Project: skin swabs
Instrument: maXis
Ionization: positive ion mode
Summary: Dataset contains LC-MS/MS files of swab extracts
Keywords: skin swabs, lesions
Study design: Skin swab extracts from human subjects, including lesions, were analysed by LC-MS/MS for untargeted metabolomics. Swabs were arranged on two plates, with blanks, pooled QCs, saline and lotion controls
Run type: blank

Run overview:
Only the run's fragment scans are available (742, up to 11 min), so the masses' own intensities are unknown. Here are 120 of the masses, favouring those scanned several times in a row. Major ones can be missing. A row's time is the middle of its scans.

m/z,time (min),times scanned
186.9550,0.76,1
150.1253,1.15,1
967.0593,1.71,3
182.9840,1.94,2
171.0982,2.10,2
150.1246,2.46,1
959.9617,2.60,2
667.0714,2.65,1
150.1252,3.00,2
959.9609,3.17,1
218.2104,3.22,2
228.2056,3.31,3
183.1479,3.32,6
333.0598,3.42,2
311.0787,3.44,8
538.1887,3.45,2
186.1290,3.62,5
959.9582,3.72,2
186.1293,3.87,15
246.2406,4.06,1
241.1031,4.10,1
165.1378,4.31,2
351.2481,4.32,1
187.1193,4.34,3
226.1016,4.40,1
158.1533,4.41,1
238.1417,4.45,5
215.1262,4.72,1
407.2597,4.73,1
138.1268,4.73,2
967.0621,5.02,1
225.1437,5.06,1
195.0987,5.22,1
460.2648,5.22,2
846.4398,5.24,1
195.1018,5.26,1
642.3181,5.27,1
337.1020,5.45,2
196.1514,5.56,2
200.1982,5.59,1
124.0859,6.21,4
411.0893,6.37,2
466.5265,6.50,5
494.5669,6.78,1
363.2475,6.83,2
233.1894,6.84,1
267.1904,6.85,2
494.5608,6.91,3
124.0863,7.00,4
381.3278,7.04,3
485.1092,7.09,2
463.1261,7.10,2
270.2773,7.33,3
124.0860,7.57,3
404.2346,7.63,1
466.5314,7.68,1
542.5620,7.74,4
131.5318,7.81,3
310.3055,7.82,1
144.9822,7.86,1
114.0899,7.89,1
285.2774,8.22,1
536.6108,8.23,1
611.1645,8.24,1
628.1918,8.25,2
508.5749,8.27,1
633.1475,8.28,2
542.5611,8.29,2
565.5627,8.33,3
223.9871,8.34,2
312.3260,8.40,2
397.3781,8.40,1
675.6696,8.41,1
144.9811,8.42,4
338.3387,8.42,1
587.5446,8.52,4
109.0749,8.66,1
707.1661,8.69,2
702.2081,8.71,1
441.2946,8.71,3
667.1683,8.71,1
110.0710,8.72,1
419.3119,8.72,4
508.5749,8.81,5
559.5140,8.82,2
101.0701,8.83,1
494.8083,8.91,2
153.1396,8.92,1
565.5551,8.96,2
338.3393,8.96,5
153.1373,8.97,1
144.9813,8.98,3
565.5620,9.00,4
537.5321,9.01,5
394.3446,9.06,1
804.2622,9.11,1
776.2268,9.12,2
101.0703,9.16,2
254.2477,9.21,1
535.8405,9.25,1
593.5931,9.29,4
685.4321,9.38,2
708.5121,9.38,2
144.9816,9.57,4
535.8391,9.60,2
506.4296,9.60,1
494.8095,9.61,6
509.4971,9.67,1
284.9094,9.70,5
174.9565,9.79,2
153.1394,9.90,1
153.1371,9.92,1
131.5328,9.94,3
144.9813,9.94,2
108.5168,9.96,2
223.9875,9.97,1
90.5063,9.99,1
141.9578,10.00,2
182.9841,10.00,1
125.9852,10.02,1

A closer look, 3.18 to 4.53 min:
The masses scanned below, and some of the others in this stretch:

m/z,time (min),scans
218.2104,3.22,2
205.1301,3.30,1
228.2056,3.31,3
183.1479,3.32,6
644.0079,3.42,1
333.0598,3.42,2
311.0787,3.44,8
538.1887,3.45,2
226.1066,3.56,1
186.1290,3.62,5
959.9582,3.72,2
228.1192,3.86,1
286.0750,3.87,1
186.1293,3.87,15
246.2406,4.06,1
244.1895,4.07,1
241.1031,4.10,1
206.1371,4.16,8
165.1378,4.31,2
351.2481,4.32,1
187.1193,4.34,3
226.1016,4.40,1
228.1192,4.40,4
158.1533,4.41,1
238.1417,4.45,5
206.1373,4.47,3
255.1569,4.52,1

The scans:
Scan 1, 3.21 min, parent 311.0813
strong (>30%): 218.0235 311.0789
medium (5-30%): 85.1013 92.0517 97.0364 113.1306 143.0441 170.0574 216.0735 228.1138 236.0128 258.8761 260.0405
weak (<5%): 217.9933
Fragments with one fitting formula: 113.1306 C8H17+, 85.1013 C6H13+.

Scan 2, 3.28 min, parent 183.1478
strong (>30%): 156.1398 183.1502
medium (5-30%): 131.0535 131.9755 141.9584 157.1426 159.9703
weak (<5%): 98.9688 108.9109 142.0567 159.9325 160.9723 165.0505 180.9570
Ion C10H19N2O+, likely [M+H]+ of C10H18N2O; structure open. This scan alone may not settle the call. Estimated probability 0.90.
Peak formulas, by exact mass:
  156.1398 C9H18NO+ loss of HCN
  183.1502 precursor

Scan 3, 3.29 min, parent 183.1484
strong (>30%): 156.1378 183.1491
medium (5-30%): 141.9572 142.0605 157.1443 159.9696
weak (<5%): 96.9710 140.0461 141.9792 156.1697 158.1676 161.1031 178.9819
Ion C10H19N2O+, likely [M+H]+ of C10H18N2O; structure open. This scan alone may not settle the call. Estimated probability 0.91.
Peak formulas, by exact mass:
  156.1378 C9H18NO+ loss of HCN
  183.1491 precursor

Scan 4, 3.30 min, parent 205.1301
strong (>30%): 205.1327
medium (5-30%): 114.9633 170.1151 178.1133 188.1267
Comes out with scan 2, and together they fit one molecule, C10H18N2O, as [M+H]+ there and [M+Na]+ here. That would make the ion C10H18N2NaO+.

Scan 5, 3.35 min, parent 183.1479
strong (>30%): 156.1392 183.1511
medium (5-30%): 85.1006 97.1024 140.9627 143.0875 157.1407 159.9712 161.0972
Ion C10H19N2O+, likely [M+H]+ of C10H18N2O; structure open. Estimated probability 0.95.
Peak formulas, by exact mass:
  85.1006 C6H13+ loss of C4H6N2O
  97.1024 C7H13+ loss of C3H6N2O
  156.1392 C9H18NO+ loss of HCN
  183.1511 precursor

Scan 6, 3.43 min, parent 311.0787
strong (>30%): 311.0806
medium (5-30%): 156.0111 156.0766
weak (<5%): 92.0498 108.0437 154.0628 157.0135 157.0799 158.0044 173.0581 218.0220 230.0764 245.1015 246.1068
C12H14N4O4S, seen as [M+H]+. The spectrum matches Sulfadimethoxine, COc1cc(NS(=O)(=O)c2ccc(N)cc2)nc(OC)n1 (MSI level 2). The isomer Sulfadoxine (COc1ncnc(NS(=O)(=O)c2ccc(N)cc2)c1OC) fits about as well. Class: Benzenoids > Benzene and substituted derivatives.
Peak formulas, by exact mass:
  92.0498 C6H6N+
  108.0437 C6H6NO+
  156.0111 C6H6NO2S+ loss of C6H9N3O2
  156.0766 C6H10N3O2+ loss of C6H5NO2S
  245.1015 C12H13N4O2+ loss of H2O2S
  311.0806 precursor

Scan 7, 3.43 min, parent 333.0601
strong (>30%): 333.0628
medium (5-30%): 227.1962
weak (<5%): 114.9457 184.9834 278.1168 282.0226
Elutes with scan 6, and together they fit one molecule, C12H14N4O4S, as [M+H]+ there and [M+Na]+ here. That would make the ion C12H14N4NaO4S+.

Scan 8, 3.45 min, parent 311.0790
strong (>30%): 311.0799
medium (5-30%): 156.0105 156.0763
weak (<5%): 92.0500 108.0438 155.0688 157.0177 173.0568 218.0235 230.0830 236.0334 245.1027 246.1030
Level 2: Sulfadimethoxine | C12H14N4O4S | [M+H]+ | COc1cc(NS(=O)(=O)c2ccc(N)cc2)nc(OC)n1. Class: Benzene and substituted derivatives.
Peak formulas, by exact mass:
  92.0500 C6H6N+ from *c1ccc(N)cc1
  108.0438 C6H6NO+
  156.0105 C6H6NO2S+ from *S(=O)(=O)c1ccc(N)cc1
  156.0763 C6H10N3O2+ from *Nc1cc(OC)nc(OC)n1
  173.0568 C6H9N2O4+ loss of C6H6N2S
  218.0235 C6H8N3O4S+ from *S(=O)(=O)Nc1cc(OC)nc(OC)n1
  245.1027 C12H13N4O2+ loss of H2O2S
  311.0799 precursor

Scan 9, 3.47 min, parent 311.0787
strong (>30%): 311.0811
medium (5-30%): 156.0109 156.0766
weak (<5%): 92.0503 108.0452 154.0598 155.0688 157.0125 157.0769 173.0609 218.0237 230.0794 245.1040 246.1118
[M+H]+ of Sulfadimethoxine (C12H14N4O4S); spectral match. COc1cc(NS(=O)(=O)c2ccc(N)cc2)nc(OC)n1 Ambiguous: Sulfadoxine (COc1ncnc(NS(=O)(=O)c2ccc(N)cc2)c1OC) fits too. Belongs to Benzene and substituted derivatives.
Peak formulas, by exact mass:
  92.0503 C6H6N+
  108.0452 C6H6NO+
  154.0598 C6H8N3O2+ loss of C6H7NO2S
  156.0109 C6H6NO2S+ loss of C6H9N3O2
  156.0766 C6H10N3O2+ loss of C6H5NO2S
  218.0237 C6H8N3O4S+ loss of C6H7N
  245.1040 C12H13N4O2+ loss of H2O2S
  311.0811 precursor

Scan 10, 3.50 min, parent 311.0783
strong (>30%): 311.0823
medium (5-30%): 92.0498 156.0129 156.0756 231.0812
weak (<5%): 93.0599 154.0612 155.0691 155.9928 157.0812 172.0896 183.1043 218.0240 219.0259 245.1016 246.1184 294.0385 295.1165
Level 3: C12H14N4O4S | [M+H]+ | Sulfadimethoxine or isomer | COc1cc(NS(=O)(=O)c2ccc(N)cc2)nc(OC)n1 The spectrum does not separate it from Sulfadoxine (COc1ncnc(NS(=O)(=O)c2ccc(N)cc2)c1OC). (Benzenoids > Benzene and substituted derivatives).
Peak formulas, by exact mass:
  92.0498 C6H6N+
  154.0612 C6H8N3O2+ loss of C6H7NO2S
  155.0691 C8H11O3+ loss of C4H4N4OS
  156.0129 C6H6NO2S+ loss of C6H9N3O2
  156.0756 C6H10N3O2+ loss of C6H5NO2S
  218.0240 C6H8N3O4S+ loss of C6H7N
  245.1016 C12H13N4O2+ loss of H2O2S
  311.0823 precursor

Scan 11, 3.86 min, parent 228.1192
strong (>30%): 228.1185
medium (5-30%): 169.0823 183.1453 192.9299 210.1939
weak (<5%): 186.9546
The ion is C9H19NNaO4+. This ion alone may not settle the call.

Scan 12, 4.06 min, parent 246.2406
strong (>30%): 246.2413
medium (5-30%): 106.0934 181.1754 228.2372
Ion formula probably C14H32NO2+. This scan alone may not settle the call.

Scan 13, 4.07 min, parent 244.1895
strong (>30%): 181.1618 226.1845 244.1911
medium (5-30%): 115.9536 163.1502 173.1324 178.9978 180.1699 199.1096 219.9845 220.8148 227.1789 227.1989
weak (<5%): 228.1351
Ion formula probably C13H26NO3+. Some main peaks are unassigned, so the spectrum may be mixed.

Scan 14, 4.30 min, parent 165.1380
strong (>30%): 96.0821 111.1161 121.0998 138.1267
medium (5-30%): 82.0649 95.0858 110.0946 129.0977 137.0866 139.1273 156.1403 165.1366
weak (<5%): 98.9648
Ion C10H17N2+, likely [M+H]+ of C10H16N2; structure open. Estimated probability 0.83.
Ranked candidates for C10H16N2 [M+H]+:
  2,5-diisocyano-2,4-dimethylhexane, [C-]#[N+]C(C)C(C)CC(C)(C)[N+]#[C-] (0.08)
  2,5-diisocyano-2,5-dimethylhexane, [C-]#[N+]C(C)(C)CCC(C)(C)[N+]#[C-] (0.05)
  not listed (0.87)
Peak formulas, by exact mass:
  82.0649 C5H8N+ loss of C5H9N
  95.0858 C7H11+ loss of C3H6N2
  96.0821 C6H10N+ loss of C4H7N
  110.0946 C7H12N+ loss of C3H5N
  111.1161 C8H15+ loss of C2H2N2
  121.0998 C9H13+ loss of CH4N2
  138.1267 C9H16N+ loss of HCN
  165.1366 precursor

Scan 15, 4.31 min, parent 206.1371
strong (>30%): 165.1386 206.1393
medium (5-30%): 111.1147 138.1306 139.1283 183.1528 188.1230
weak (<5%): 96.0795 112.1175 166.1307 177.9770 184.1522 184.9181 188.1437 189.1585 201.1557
The ion is C9H20NO4+. This scan alone may not settle the call.

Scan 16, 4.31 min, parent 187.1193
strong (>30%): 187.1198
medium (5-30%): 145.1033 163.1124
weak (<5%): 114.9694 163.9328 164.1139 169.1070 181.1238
Comes out with scan 14, and the two masses fit one molecule, C10H16N2, as [M+H]+ there and [M+Na]+ here. That would make the ion C10H16N2Na+.

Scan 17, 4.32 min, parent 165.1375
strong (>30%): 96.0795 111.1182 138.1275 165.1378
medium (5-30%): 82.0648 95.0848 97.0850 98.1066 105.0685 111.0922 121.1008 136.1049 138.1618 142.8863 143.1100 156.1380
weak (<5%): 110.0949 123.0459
Ion C10H17N2+, likely [M+H]+ of C10H16N2; structure open. Estimated probability 0.73.
Peak formulas, by exact mass:
  82.0648 C5H8N+ loss of C5H9N
  95.0848 C7H11+ loss of C3H6N2
  96.0795 C6H10N+ loss of C4H7N
  105.0685 C8H9+ loss of C2H8N2
  110.0949 C7H12N+ loss of C3H5N
  111.0922 C6H11N2+ loss of C4H6
  111.1182 C8H15+ loss of C2H2N2
  121.1008 C9H13+ loss of CH4N2
  138.1275 C9H16N+ loss of HCN
  165.1378 precursor

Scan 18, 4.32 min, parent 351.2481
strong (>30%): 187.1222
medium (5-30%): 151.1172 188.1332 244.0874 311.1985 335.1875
Elutes with scan 14, and together they fit one molecule, C10H16N2, as [M+H]+ there and [2M+Na]+ here. That would make the ion C20H32N4Na+.

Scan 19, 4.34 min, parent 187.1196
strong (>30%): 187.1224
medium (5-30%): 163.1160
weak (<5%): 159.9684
Appears at about the same time as scan 14, and together they fit one molecule, C10H16N2, as [M+H]+ there and [M+Na]+ here. The ion is then C10H16N2Na+.

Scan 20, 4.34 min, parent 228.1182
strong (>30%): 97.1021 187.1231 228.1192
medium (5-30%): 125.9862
The ion is C9H19NNaO4+. This ion alone may not settle the call.

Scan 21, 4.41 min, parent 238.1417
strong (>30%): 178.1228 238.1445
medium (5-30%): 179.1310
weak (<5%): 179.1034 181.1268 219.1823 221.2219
Ion formula probably C13H20NO3+. Estimated probability 0.66.
Peak formulas, by exact mass:
  178.1228 C11H16NO+ loss of C2H4O2
  238.1445 precursor

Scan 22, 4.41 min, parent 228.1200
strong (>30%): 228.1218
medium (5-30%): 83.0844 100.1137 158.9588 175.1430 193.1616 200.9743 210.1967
Ion formula probably C9H19NNaO4+. This ion alone may not settle the call.

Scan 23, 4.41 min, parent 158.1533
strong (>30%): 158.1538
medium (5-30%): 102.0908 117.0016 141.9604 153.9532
Ion C9H20NO+, likely [M+H]+ of C9H19NO; structure open.

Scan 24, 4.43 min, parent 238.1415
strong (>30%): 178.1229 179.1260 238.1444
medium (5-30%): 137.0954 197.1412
Ion formula probably C13H20NO3+. This scan alone may not settle the call. Estimated probability 0.84.
Peak formulas, by exact mass:
  137.0954 C9H13O+ loss of C4H7NO2
  178.1229 C11H16NO+ loss of C2H4O2
  238.1444 precursor

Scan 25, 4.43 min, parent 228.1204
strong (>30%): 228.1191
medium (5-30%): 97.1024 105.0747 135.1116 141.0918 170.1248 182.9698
The ion is C9H19NNaO4+. This ion alone may not settle the call.

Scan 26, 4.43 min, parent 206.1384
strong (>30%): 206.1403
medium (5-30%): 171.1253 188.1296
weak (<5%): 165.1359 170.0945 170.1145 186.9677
[M+H]+ of C9H19NO4; best candidate, uncertain: Dexpanthenol, CC(C)(CO)C(O)C(=O)NCCCO. Estimated probability 0.52.
Ranked candidates for C9H19NO4 [M+H]+:
  Dexpanthenol, CC(C)(CO)C(O)C(=O)NCCCO (0.52)
  2-propylazepane-3,4,5,6-tetrol, CCCC1NCC(O)C(O)C(O)C1O (0.04)
  2-(hydroxymethyl)-6-propylpiperidine-3,4,5-triol, CCCC1NC(CO)C(O)C(O)C1O (0.04)
  CCCC(O)C1NC(CO)C(O)C1O (0.04)
  not listed (0.36)
Peak formulas, by exact mass:
  188.1296 C9H18NO3+ loss of H2O
  206.1403 precursor

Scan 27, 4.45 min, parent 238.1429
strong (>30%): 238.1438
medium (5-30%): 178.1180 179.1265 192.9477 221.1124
Ion formula probably C13H20NO3+. This scan alone may not settle the call.

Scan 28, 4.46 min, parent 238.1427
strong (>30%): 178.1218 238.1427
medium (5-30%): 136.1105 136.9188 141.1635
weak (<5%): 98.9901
Ion C13H20NO3+, likely [M+H]+ of C13H19NO3; structure open. This scan alone may not settle the call. Estimated probability 0.72.
Peak formulas, by exact mass:
  136.1105 C9H14N+ loss of C4H6O3
  178.1218 C11H16NO+ loss of C2H4O2
  238.1427 precursor

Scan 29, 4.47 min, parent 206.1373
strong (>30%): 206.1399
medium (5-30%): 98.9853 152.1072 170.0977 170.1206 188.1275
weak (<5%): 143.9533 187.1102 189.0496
Ion formula probably C9H20NO4+.

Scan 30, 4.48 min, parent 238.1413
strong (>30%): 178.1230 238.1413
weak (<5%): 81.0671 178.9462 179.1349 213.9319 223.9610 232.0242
Ion C13H20NO3+, likely [M+H]+ of C13H19NO3; structure open. This scan alone may not settle the call. Estimated probability 0.72.
Peak formulas, by exact mass:
  178.1230 C11H16NO+ loss of C2H4O2
  238.1413 precursor

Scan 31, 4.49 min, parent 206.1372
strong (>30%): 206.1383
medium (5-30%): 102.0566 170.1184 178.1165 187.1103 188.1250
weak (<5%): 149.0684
Ion formula probably C9H20NO4+.

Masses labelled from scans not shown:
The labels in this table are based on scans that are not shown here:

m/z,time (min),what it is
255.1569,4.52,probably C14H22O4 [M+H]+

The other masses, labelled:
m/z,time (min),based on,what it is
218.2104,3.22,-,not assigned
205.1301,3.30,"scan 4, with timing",probably [M+Na]+ of the molecule that gives 183.1479 (C10H18N2O)
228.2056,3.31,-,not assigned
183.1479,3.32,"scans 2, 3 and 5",probably C10H18N2O [M+H]+
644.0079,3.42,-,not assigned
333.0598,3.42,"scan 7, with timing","probably [M+Na]+ of the molecule that gives 311.0787 (putatively Sulfadimethoxine or an isomer), often an added standard"
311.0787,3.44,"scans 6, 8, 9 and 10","putatively Sulfadimethoxine or an isomer, C12H14N4O4S [M+H]+, often an added standard"
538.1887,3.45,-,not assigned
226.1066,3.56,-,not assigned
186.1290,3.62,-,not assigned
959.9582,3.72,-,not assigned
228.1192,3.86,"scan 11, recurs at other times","probably C9H19NNaO4+ (perhaps background, or a peak's tail)"
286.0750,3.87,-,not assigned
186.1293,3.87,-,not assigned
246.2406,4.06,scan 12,tentatively C14H32NO2+
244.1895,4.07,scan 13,tentatively C13H26NO3+ (the spectrum may be mixed)
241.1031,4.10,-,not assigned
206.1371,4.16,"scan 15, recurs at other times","probably C9H20NO4+ (perhaps background, or a peak's tail)"
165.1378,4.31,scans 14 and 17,probably C10H16N2 [M+H]+
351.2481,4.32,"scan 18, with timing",probably [2M+Na]+ of the molecule that gives 165.1378 (C10H16N2)
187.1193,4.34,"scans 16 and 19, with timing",probably [M+Na]+ of the molecule that gives 165.1378 (C10H16N2)
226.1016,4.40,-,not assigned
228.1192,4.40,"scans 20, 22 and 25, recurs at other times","probably C9H19NNaO4+ (perhaps background, or a peak's tail)"
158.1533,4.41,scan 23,probably C9H19NO [M+H]+
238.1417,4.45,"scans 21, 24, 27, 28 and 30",probably C13H19NO3 [M+H]+
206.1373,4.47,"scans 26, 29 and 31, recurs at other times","tentatively Dexpanthenol, C9H19NO4 [M+H]+ (perhaps background, or a peak's tail)"

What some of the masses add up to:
- At 3.32 min, 2 masses probably come from one molecule, C10H18N2O: 183.1479 [M+H]+ and 205.1301 [M+Na]+.
- At 3.44 min, 2 masses probably come from one molecule, putatively Sulfadimethoxine or an isomer (C12H14N4O4S), often an added standard: 311.0787 [M+H]+ and 333.0598 [M+Na]+.
- At 4.31 min, 3 masses probably come from one molecule, C10H16N2: 165.1378 [M+H]+, 187.1193 [M+Na]+ and 351.2481 [2M+Na]+.